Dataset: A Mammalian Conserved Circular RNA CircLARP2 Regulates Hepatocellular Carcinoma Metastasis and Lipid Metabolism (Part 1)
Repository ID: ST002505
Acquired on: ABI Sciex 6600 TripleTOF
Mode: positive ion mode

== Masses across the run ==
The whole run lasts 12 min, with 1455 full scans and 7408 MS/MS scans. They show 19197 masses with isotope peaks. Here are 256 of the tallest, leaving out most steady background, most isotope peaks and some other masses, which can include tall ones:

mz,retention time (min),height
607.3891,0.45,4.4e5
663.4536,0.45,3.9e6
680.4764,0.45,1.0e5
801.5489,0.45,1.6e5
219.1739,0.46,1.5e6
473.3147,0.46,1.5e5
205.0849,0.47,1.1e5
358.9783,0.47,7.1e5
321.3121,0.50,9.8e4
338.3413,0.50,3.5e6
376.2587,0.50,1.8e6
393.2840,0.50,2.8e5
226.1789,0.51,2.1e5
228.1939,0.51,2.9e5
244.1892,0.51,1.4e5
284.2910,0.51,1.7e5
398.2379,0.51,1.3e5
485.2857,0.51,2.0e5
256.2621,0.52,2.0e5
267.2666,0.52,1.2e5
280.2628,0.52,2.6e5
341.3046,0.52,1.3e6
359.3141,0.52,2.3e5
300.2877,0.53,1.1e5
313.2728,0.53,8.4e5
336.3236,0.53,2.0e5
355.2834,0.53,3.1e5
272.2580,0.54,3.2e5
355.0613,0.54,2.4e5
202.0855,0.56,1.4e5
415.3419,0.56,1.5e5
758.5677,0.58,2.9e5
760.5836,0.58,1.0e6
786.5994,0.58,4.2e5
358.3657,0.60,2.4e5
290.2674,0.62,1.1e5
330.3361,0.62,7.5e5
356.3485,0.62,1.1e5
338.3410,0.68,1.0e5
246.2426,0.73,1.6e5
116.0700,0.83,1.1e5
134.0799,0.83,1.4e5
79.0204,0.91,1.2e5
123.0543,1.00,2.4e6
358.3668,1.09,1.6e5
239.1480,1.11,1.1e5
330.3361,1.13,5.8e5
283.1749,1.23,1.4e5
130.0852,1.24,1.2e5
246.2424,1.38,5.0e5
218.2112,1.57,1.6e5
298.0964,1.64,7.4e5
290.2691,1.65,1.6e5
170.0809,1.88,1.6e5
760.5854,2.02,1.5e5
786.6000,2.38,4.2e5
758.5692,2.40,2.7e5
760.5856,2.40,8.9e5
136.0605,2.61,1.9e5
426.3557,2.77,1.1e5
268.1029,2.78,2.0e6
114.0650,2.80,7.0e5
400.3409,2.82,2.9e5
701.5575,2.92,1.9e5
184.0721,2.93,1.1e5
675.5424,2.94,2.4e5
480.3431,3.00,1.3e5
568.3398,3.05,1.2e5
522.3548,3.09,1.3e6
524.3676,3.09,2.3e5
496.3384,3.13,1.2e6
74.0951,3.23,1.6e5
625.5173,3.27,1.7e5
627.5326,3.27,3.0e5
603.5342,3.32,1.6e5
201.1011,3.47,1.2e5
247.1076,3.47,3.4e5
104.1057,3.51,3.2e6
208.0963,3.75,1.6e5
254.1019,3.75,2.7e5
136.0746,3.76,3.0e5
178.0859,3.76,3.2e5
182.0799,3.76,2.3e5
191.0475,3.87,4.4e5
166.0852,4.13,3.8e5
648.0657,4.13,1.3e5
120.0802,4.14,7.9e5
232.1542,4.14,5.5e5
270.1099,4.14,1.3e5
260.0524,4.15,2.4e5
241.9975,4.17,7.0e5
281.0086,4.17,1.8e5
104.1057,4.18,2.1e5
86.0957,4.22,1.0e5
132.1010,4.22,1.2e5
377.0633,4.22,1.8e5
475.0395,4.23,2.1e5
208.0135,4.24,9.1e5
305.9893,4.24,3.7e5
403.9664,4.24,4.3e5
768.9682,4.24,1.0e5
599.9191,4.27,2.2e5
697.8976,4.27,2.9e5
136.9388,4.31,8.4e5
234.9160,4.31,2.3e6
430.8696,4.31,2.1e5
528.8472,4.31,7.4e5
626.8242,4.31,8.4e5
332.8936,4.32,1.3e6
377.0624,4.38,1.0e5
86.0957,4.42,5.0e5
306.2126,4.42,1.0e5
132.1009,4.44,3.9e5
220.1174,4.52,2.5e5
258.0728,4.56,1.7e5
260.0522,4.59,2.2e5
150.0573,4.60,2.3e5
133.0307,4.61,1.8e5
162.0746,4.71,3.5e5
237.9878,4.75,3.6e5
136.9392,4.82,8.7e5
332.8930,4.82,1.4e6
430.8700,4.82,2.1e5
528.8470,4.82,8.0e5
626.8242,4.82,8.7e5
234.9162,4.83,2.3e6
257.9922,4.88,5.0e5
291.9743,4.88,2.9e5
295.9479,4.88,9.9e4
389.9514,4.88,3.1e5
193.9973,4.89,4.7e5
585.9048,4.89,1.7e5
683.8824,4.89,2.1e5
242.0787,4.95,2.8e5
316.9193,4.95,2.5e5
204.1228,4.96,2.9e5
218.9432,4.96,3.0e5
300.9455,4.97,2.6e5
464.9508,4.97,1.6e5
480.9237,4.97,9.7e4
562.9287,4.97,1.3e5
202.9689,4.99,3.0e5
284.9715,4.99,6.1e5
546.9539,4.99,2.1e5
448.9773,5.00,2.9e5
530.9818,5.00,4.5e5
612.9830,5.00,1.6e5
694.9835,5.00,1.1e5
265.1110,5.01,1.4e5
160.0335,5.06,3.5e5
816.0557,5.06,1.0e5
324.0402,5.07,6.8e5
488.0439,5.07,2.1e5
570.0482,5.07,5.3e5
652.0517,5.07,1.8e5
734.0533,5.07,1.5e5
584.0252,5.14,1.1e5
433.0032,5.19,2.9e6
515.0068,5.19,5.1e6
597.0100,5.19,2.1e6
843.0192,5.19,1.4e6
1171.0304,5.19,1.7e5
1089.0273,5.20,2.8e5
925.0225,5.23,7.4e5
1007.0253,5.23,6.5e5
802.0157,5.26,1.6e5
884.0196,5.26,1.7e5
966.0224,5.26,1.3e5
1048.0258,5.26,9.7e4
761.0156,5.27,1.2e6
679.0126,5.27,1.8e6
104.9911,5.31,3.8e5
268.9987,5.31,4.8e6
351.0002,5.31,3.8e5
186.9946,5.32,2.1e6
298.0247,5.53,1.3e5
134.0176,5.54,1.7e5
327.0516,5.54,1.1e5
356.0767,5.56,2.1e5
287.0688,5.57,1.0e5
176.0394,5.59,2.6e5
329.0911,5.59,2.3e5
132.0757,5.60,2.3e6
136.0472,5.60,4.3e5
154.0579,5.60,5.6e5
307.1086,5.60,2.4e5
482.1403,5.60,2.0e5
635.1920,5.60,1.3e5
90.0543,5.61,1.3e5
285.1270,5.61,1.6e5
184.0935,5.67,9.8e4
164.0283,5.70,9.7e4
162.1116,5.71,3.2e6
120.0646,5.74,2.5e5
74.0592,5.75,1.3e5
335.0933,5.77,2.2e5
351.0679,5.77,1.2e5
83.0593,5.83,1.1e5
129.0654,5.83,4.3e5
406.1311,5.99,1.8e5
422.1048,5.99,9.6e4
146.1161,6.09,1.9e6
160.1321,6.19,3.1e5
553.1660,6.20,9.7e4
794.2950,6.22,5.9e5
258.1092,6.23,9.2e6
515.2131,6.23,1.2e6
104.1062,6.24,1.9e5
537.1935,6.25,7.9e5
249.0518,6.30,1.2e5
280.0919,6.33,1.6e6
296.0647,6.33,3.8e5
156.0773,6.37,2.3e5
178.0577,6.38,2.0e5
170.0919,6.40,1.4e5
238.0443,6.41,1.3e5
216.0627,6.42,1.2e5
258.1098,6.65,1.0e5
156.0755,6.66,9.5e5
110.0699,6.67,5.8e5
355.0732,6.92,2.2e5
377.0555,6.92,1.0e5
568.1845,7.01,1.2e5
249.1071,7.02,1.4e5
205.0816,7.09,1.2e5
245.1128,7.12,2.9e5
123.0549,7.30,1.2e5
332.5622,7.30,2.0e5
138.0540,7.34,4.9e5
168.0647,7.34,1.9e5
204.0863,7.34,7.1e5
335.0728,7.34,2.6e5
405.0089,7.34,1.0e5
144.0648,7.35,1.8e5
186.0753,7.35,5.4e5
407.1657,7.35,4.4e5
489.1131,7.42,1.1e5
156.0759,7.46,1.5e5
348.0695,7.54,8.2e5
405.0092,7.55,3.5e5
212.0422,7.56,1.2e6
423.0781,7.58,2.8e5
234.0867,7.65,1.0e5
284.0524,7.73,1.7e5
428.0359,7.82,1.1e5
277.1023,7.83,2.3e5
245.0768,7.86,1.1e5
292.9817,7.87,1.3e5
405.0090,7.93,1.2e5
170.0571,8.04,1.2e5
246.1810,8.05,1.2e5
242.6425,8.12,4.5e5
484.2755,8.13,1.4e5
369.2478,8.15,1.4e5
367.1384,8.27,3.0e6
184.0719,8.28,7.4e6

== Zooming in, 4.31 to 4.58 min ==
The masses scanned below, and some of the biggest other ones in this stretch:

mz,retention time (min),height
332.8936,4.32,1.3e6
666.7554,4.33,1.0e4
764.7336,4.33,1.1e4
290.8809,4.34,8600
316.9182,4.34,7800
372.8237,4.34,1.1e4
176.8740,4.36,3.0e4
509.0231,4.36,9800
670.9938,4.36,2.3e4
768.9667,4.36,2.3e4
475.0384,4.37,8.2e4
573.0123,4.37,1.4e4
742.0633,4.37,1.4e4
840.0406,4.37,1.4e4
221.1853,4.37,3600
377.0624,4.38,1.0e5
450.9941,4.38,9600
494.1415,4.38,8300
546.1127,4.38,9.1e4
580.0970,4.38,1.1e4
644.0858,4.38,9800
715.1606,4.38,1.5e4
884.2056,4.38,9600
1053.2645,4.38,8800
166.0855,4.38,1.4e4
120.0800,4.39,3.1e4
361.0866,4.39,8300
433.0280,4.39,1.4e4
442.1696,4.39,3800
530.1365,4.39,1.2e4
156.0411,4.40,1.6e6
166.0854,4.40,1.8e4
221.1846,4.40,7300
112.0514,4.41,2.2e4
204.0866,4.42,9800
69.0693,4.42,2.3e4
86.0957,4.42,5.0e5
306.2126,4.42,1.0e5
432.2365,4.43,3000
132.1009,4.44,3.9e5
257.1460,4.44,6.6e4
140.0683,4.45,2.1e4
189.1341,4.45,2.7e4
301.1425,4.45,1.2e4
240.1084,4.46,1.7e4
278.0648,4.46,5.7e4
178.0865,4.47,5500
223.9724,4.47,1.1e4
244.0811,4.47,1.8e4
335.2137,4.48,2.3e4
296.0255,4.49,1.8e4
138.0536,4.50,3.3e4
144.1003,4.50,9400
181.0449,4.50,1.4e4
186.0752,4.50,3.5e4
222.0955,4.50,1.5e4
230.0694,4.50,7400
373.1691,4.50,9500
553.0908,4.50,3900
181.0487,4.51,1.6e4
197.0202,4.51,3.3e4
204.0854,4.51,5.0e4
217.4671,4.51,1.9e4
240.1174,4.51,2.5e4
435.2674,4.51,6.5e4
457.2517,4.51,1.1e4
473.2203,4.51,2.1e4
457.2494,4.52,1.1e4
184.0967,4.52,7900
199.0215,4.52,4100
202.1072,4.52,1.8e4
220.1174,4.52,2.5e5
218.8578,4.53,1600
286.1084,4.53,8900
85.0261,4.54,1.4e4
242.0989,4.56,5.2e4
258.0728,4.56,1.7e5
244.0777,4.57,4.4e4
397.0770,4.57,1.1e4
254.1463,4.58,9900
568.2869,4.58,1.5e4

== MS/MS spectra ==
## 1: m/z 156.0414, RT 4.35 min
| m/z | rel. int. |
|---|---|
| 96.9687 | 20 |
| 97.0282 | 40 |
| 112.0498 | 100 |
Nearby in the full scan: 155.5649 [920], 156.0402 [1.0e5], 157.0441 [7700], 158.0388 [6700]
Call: C5H6N3O3+; most likely C5H5N3O3 as [M+H]+. No structure assigned. This scan alone may not settle the call. Estimated probability 0.73.
Assigned peaks:
112.0498: C4H6N3O+ (loss of CO2)

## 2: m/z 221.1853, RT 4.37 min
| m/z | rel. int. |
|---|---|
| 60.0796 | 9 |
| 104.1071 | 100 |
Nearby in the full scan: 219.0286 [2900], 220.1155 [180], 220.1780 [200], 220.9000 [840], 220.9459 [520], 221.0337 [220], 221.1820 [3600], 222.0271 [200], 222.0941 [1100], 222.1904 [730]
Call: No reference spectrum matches. Ranked ion formulas (unconfirmed): C10H25N2O3+, score 0.48. By mass alone: 104.1071 C5H14NO+, 60.0796 C3H10N+.

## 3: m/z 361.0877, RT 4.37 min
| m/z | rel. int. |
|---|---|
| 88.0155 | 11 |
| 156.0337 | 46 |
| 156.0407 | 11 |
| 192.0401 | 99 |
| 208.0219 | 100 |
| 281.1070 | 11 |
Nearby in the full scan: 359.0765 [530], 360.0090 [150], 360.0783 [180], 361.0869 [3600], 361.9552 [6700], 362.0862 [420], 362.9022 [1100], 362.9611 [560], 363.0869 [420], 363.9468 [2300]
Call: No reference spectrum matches. Ranked ion formulas (unconfirmed): C14H21N2O5S2+, score 0.13.

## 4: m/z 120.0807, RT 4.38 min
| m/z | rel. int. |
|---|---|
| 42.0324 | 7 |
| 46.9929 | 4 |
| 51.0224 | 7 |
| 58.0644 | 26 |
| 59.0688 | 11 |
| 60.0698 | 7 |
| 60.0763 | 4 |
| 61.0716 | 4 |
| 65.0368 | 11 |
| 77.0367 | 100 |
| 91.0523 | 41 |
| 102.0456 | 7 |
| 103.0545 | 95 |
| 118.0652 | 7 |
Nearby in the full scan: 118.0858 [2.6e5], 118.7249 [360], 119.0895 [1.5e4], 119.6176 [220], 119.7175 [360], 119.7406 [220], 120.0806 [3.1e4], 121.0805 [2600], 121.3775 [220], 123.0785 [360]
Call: The ion is C8H10N+. This scan alone may not settle the call. Some main peaks are unassigned, so the spectrum may be mixed.

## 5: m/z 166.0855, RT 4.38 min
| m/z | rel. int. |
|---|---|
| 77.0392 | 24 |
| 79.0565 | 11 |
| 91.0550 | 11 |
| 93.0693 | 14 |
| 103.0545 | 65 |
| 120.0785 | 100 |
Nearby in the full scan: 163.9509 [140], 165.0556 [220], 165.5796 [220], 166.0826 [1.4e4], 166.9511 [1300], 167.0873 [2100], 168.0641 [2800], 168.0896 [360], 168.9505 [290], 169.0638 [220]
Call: [M+H]+ of Phenylalanine (C9H11NO2); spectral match. NC(Cc1ccccc1)C(=O)O. Compound class: Organic acids and derivatives / Carboxylic acids and derivatives.
Assigned peaks:
103.0545: C8H7+ (loss of CH5NO2)
93.0693: C7H9+ from *Cc1ccccc1
91.0550: C7H7+ benzyl/tropylium
77.0392: C6H5+ phenyl

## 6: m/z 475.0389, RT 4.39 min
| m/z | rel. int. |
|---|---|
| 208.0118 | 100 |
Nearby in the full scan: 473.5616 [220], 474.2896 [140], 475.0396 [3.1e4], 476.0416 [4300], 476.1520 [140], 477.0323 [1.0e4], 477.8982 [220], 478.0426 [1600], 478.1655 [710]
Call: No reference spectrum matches. Ranked ion formulas (unconfirmed): C13H20N2O13PS+, score 0.11.

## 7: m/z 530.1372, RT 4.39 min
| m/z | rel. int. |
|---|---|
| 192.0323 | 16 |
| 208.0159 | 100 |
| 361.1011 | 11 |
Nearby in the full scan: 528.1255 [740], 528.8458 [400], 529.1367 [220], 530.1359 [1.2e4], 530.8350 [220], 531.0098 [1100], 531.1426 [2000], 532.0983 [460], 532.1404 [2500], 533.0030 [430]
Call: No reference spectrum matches. Ranked ion formulas (unconfirmed): C17H29N3O14P+, score 0.11.

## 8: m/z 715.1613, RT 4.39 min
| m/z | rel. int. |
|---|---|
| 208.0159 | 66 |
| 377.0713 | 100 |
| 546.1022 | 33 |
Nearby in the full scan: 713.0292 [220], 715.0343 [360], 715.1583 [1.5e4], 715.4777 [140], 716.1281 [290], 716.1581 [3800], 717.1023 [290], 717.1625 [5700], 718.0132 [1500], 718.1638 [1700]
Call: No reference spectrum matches. Ranked ion formulas (unconfirmed): C24H40ClO22+, score 0.15.

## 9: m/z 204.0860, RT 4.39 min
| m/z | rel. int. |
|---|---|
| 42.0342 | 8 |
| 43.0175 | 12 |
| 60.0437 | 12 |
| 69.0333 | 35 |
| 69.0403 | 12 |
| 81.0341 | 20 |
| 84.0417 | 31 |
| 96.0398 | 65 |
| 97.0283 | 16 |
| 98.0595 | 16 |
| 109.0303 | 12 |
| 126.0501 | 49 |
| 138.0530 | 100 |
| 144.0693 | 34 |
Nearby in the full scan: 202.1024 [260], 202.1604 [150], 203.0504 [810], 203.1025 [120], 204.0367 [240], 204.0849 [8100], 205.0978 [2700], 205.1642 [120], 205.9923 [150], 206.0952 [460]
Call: Tentatively N-acetylglucosamine, CC(=O)NC1C(O)OC(CO)C(O)C1O or a related isomer (C8H15NO6, [M+H-H2O]+). Estimated probability 0.69. Class: Organooxygen compounds. This scan alone may not settle the call.
Assigned peaks:
98.0595: C5H8NO+ (loss of C3H6O4)
97.0283: C5H5O2+ (loss of C3H9NO3)
81.0341: C5H5O+ (loss of C3H9NO4)
69.0333: C4H5O+ (loss of C4H9NO4)
60.0437: C2H6NO+ (loss of C6H8O4)
43.0175: C2H3O+ (loss of C6H11NO4)
42.0342: C2H4N+ (loss of C6H10O5)
Ranked candidates:
0.26 N-acetylglucosamine, CC(=O)NC1C(O)OC(CO)C(O)C1O as [M+H-H2O]+
0.11 N-Acetyl-D-Mannosamine, CC(=O)NC(C=O)C(O)C(O)C(O)CO as [M+H-H2O]+
0.09 CC(=O)NC1C2OCC(O2)C(O)C1O as [M+H]+
0.04 CC(=O)NC1C(O)C(O)OC(CO)C1O as [M+H-H2O]+
0.50 something else

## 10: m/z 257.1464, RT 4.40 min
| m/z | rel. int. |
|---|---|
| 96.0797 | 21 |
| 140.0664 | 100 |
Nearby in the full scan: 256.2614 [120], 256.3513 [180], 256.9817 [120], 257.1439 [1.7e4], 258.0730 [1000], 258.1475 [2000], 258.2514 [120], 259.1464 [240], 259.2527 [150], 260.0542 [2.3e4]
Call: The ion is C10H22N2NaO4+. This scan alone may not settle the call. Some main peaks are unassigned, so the spectrum may be mixed.

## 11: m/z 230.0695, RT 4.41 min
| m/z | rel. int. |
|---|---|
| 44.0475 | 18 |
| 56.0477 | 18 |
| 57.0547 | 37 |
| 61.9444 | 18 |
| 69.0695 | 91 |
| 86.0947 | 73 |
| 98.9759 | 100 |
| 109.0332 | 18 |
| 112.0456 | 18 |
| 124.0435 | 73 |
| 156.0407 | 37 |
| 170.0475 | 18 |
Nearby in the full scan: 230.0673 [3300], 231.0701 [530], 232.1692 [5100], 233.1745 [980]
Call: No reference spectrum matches. Formula: undetermined. Precursor loses C2H4O2 to 170.0475. By mass alone: 69.0695 C5H9+.

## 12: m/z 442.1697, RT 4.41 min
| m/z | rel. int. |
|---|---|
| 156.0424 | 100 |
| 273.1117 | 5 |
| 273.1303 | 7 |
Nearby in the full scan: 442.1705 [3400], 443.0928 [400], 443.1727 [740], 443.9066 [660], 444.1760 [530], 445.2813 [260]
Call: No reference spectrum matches. Ranked ion formulas (unconfirmed): C24H28NO5S+, score 0.12.

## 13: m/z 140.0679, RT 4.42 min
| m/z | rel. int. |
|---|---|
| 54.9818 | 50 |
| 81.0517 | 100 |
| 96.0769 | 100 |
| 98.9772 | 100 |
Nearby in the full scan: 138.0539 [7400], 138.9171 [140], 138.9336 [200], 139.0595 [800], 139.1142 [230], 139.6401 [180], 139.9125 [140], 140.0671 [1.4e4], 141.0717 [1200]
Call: The ion is C5H11NNaO2+. May be an in-source fragment. Some main peaks are unassigned, so the spectrum may be mixed.

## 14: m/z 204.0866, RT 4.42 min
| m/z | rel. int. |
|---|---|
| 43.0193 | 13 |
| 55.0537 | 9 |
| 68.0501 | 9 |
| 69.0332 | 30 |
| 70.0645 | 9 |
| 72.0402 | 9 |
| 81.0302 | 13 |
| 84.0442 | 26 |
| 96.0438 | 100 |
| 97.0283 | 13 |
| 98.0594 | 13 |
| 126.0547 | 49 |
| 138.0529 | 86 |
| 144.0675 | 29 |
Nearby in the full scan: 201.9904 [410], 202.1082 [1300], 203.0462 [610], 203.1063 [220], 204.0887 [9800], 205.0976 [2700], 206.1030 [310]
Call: N-acetylglucosamine, C8H15NO6, [M+H-H2O]+, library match (level 2). SMILES CC(=O)NC1C(O)OC(CO)C(O)C1O Could also be N-Acetyl-D-Mannosamine (CC(=O)NC(C=O)C(O)C(O)C(O)CO). Compound class: Organic oxygen compounds / Organooxygen compounds.
Assigned peaks:
126.0547: C6H8NO2+ (loss of C2H6O3)
98.0594: C5H8NO+ (loss of C3H6O4)
97.0283: C5H5O2+ (loss of C3H9NO3)
96.0438: C5H6NO+ (loss of C3H8O4)
84.0442: C4H6NO+ (loss of C4H8O4)
70.0645: C4H8N+ (loss of C4H6O5)
69.0332: C4H5O+ (loss of C4H9NO4)
68.0501: C4H6N+ (loss of C4H8O5)
55.0537: C4H7+ (loss of C4H7NO5)

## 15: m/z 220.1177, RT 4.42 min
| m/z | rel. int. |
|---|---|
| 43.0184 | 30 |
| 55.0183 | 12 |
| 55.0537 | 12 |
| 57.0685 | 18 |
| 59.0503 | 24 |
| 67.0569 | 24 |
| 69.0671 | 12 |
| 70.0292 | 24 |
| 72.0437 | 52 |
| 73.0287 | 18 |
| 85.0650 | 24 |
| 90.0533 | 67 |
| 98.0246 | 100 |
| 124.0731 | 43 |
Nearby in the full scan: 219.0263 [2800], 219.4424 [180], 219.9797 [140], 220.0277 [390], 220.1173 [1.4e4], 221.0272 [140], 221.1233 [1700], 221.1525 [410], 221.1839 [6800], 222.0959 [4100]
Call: Neutral formula C9H17NO5 ([M+H]+); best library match pantothenic acid, SMILES CC(C)(CO)C(O)C(=O)NCCC(=O)O. Belongs to Organic oxygen compounds / Organooxygen compounds.
Assigned peaks:
98.0246: C4H4NO2+
90.0533: C3H8NO2+ (loss of C6H10O3)
85.0650: C5H9O+ (loss of C4H9NO4)
73.0287: C3H5O2+ (loss of C6H13NO3)
72.0437: C3H6NO+ (loss of C6H12O4)
70.0292: C3H4NO+ (loss of C6H14O4)
59.0503: C3H7O+ (loss of C6H11NO4)
57.0685: C4H9+ (loss of C5H9NO5)
55.0537: C4H7+ (loss of C5H11NO5)
55.0183: C3H3O+ (loss of C6H15NO4)
43.0184: C2H3O+ (loss of C7H15NO4)

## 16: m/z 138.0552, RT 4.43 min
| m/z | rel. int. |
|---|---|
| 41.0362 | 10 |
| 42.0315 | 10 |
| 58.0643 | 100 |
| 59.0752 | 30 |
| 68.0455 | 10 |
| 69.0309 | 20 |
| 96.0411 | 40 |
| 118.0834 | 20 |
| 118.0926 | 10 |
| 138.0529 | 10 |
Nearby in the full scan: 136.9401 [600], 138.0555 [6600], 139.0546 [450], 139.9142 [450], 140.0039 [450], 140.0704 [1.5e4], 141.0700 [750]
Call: Appears at about the same time as scan 9, which has this ion among its fragments, so it may be a piece formed before the scan. From this scan alone: The ion is C7H8NO2+. This scan alone may not settle the call. Some main peaks are unassigned, so the spectrum may be mixed.

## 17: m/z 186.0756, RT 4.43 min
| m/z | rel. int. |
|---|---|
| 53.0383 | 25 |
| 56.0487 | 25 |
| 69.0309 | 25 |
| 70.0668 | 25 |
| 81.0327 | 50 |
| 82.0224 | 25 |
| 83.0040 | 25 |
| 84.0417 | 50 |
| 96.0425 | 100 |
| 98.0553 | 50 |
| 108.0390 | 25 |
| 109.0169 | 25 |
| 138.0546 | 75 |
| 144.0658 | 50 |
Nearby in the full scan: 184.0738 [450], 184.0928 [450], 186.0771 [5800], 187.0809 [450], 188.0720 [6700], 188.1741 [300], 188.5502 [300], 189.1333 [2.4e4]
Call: The ion is C8H12NO4+. This ion alone may not settle the call.

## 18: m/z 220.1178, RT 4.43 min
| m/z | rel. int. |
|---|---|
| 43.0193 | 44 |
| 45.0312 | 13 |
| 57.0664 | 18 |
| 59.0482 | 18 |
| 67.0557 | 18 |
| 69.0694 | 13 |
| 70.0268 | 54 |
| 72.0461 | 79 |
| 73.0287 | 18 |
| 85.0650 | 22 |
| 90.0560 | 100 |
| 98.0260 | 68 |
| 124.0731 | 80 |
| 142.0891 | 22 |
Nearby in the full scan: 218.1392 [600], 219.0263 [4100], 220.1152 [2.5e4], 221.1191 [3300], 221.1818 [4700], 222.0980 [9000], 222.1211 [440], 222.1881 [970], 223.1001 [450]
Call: pantothenic acid, C9H17NO5, [M+H]+, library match (level 2). SMILES CC(C)(CO)C(O)C(=O)NCCC(=O)O. Belongs to Organic oxygen compounds > Organooxygen compounds.
Assigned peaks:
90.0560: C3H8NO2+ (loss of C6H10O3)
85.0650: C5H9O+ (loss of C4H9NO4)
73.0287: C3H5O2+ (loss of C6H13NO3)
69.0694: C5H9+ (loss of C4H9NO5)
59.0482: C3H7O+ (loss of C6H11NO4)

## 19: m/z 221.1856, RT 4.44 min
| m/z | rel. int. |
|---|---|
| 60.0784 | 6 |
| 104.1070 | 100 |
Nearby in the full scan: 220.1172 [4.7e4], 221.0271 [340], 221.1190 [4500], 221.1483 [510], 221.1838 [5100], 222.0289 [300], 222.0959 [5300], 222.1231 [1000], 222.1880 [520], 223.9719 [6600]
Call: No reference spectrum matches. Ranked ion formulas (unconfirmed): C10H25N2O3+, score 0.39. By mass alone: 104.1070 C5H14NO+. The spectrum may be mixed.

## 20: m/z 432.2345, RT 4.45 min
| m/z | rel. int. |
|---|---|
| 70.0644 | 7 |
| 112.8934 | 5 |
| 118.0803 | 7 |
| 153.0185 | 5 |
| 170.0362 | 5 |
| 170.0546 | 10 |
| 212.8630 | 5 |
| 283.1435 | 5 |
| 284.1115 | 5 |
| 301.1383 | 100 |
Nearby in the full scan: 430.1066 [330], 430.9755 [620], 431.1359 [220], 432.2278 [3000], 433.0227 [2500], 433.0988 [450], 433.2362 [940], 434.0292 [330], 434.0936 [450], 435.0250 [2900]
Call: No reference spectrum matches. Formula: undetermined. By mass alone: 170.0546 C6H8N3O3+, 70.0644 C4H8N+.

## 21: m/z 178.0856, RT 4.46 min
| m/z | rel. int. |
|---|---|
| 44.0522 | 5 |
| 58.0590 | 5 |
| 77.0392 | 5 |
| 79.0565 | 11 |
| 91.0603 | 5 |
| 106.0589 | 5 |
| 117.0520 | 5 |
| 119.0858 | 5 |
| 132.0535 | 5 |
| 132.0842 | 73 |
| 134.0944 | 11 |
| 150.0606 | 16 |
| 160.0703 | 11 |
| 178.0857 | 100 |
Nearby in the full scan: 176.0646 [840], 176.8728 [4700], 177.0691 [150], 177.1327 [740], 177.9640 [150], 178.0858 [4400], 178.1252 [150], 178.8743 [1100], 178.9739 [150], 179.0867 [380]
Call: Best ion formula, uncertain: C10H12NO2+. Some main peaks are unassigned, so the spectrum may be mixed.

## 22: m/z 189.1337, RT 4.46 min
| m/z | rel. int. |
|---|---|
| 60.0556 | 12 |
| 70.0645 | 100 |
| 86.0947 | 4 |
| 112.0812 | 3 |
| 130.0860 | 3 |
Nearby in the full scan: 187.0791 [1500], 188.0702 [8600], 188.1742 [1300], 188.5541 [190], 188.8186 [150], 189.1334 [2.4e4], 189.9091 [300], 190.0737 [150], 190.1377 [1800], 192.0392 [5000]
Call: C7H17N4O2+; most likely C7H16N4O2 as [M+H]+. No structure assigned. Estimated probability 0.97. Class: Carboxylic acids and derivatives.
Assigned peaks:
70.0645: C4H8N+ (loss of C3H9N3O2)
Ranked candidates for C7H16N4O2 [M+H]+:
0.14 Arginine methyl ester, COC(=O)C(N)CCCN=C(N)N
0.86 something else

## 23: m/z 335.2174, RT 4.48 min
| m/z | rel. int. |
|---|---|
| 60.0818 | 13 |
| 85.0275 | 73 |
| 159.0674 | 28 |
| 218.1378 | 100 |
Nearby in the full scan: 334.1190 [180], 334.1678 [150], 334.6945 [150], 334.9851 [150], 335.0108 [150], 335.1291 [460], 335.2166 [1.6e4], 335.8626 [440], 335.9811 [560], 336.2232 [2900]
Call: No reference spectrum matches. Ranked ion formulas (unconfirmed): C15H31N2O6+, score 0.72. Top candidate: [M+H]+ of C15H30N2O6. Assuming C15H31N2O6+: fragments: 218.1378 C10H20NO4+, 85.0275 C4H5O2+, 60.0818 C3H10N+.

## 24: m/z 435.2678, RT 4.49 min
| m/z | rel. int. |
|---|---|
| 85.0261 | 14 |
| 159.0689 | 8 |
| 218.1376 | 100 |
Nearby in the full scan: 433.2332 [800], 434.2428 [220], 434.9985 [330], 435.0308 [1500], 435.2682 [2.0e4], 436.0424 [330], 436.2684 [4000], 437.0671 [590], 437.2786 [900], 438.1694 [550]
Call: The ion is C20H39N2O8+. Estimated probability 0.98. Class: Fatty Acyls.
Assigned peaks:
218.1376: C10H20NO4+

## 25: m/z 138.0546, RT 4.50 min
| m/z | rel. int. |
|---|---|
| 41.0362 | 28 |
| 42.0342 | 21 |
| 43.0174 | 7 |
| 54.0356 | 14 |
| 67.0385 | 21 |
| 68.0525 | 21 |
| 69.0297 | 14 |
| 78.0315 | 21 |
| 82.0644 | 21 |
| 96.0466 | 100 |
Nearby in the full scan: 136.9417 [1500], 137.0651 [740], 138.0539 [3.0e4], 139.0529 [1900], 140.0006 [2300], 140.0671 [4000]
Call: Appears at about the same time as scan 9, whose fragments include this mass, so it may be a piece broken off in the ion source. Going by this scan only: The ion is C7H8NO2+. This scan alone may not settle the call. Some main peaks are unassigned, so the spectrum may be mixed.

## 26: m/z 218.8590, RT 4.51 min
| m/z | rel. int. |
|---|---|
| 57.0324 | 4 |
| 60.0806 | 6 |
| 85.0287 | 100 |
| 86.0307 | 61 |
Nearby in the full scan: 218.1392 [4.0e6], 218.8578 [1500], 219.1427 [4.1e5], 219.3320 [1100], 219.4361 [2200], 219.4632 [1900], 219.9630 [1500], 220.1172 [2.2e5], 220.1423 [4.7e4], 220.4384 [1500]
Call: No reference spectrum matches. Formula: undetermined. The spectrum may be mixed.

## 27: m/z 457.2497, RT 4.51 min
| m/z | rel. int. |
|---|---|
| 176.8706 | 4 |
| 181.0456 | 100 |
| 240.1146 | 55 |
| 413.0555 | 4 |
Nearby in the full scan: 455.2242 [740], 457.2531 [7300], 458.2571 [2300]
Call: Appears at about the same time as scan 24, and the two masses fit one molecule, C20H38N2O8, as [M+H]+ there and [M+Na]+ here. That would make the ion C20H38N2NaO8+.

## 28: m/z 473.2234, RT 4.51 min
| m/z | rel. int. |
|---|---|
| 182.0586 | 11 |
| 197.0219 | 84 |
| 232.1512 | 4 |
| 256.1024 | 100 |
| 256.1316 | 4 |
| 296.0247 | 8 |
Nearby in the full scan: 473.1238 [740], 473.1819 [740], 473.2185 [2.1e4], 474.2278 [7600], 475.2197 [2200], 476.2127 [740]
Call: Elutes with scan 24, and together they fit one molecule, C20H38N2O8, as [M+H]+ there and [M+K]+ here. That would make the ion C20H38KN2O8+.
Assigned peaks:
256.1024: C8H18NO8+

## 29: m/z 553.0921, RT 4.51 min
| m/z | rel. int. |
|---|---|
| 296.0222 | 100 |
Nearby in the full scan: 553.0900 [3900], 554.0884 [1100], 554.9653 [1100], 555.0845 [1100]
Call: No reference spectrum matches. Ranked ion formulas (unconfirmed): C14H27N4O15P2+, score 0.50; C23H25N2O10S2+, score 0.23. Top candidate: [M+H]+ of C14H26N4O15P2.

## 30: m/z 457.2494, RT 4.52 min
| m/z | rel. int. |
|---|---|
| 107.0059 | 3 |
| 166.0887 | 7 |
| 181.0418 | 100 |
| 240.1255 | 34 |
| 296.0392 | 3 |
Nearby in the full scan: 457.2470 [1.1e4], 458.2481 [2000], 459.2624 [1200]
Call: The ion is C20H38N2NaO8+. This ion alone may not settle the call.

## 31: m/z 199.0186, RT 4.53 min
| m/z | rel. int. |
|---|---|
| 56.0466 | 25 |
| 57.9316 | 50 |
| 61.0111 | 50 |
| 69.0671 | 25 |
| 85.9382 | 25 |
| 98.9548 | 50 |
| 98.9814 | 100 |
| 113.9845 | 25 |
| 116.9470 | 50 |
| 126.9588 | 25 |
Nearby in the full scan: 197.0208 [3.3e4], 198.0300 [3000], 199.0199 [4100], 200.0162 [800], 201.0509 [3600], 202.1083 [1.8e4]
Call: Likely inorganic or metal-containing ion. Estimated probability 0.65.

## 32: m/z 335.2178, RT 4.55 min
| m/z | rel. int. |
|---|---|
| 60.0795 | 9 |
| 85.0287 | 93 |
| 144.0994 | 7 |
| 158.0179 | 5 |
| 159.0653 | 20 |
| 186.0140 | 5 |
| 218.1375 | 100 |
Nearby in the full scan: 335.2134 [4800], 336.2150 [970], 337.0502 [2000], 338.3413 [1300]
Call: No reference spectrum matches. Ranked ion formulas (unconfirmed): C15H31N2O6+, score 0.14. By mass alone: 85.0287 C4H5O2+, 60.0795 C3H10N+.

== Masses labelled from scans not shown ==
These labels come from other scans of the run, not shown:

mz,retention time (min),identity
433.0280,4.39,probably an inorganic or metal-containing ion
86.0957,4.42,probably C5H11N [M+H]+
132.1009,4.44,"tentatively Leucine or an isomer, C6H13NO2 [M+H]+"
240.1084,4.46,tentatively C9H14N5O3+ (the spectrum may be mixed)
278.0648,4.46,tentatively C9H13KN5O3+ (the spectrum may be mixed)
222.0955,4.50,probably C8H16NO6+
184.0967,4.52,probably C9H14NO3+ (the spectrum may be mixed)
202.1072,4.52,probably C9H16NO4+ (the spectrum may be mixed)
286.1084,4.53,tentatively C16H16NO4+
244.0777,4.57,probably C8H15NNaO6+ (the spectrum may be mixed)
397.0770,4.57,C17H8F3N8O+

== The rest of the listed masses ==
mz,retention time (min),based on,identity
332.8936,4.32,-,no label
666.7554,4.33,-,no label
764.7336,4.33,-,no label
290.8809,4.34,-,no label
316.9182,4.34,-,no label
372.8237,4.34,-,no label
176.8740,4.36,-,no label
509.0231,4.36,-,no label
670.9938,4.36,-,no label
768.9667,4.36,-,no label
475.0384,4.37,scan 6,no label
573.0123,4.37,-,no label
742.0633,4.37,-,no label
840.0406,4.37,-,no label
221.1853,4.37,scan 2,no label
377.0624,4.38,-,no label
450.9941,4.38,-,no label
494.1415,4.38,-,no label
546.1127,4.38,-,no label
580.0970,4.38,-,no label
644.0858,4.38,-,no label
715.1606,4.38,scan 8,no label
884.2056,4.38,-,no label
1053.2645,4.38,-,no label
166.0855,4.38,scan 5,"putatively Phenylalanine, C9H11NO2 [M+H]+"
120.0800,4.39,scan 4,probably C8H10N+ (the spectrum may be mixed)
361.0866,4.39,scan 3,no label
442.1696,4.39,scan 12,no label
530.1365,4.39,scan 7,no label
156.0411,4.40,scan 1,probably C5H5N3O3 [M+H]+
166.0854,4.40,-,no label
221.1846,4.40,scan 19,no label
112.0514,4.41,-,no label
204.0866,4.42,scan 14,"putatively N-acetylglucosamine or an isomer, C8H15NO6 [M+H-H2O]+"
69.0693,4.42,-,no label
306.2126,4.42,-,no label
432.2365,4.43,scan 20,no label
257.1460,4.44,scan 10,probably C10H22N2NaO4+ (the spectrum may be mixed)
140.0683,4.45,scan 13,probably C5H11NNaO2+ (the spectrum may be mixed)
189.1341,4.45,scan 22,probably C7H16N4O2 [M+H]+
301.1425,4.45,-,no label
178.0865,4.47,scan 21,tentatively C10H12NO2+ (the spectrum may be mixed)
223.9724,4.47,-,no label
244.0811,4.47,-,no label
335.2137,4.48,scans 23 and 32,no label
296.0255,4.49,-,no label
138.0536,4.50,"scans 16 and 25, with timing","C7H8NO2+, probably an in-source fragment of the molecule that gives 204.0854 (tentatively N-acetylglucosamine or an isomer)"
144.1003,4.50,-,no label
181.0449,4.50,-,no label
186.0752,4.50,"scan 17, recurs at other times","probably C8H12NO4+ (perhaps background, or a peak's tail)"
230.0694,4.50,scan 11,no label
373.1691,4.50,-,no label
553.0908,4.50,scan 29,no label
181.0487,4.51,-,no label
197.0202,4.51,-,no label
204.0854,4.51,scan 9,"tentatively N-acetylglucosamine or an isomer, C8H15NO6 [M+H-H2O]+"
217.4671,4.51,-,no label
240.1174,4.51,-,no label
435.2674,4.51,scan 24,"C20H39N2O8+, which with 457.2517 and 473.2203 fits [M+H]+ of C20H38N2O8"
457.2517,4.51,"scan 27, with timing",probably [M+Na]+ of the molecule that gives 435.2674 (C20H38N2O8)
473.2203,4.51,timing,probably [M+K]+ of the molecule that gives 435.2674 (C20H38N2O8)
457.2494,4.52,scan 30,probably C20H38N2NaO8+
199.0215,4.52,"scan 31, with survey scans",probably an isotope peak of 197.0202
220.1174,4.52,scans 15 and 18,"putatively pantothenic acid, C9H17NO5 [M+H]+"
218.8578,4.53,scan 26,no label
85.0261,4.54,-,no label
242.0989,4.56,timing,probably [M+Na]+ of the molecule that gives 220.1174 (putatively pantothenic acid)
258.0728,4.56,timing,probably [M+K]+ of the molecule that gives 220.1174 (putatively pantothenic acid)
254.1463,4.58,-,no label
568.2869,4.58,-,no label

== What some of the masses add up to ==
- At 4.51 min, 2 masses probably come from one molecule, tentatively N-acetylglucosamine or an isomer (C8H15NO6): 204.0854 [M+H-H2O]+ and 138.0536 fragment.
- At 4.51 min, 3 masses probably come from one molecule, C20H38N2O8: 435.2674 [M+H]+, 457.2517 [M+Na]+ and 473.2203 [M+K]+.
- At 4.52 min, 3 masses probably come from one molecule, putatively pantothenic acid (C9H17NO5): 220.1174 [M+H]+, 242.0989 [M+Na]+ and 258.0728 [M+K]+.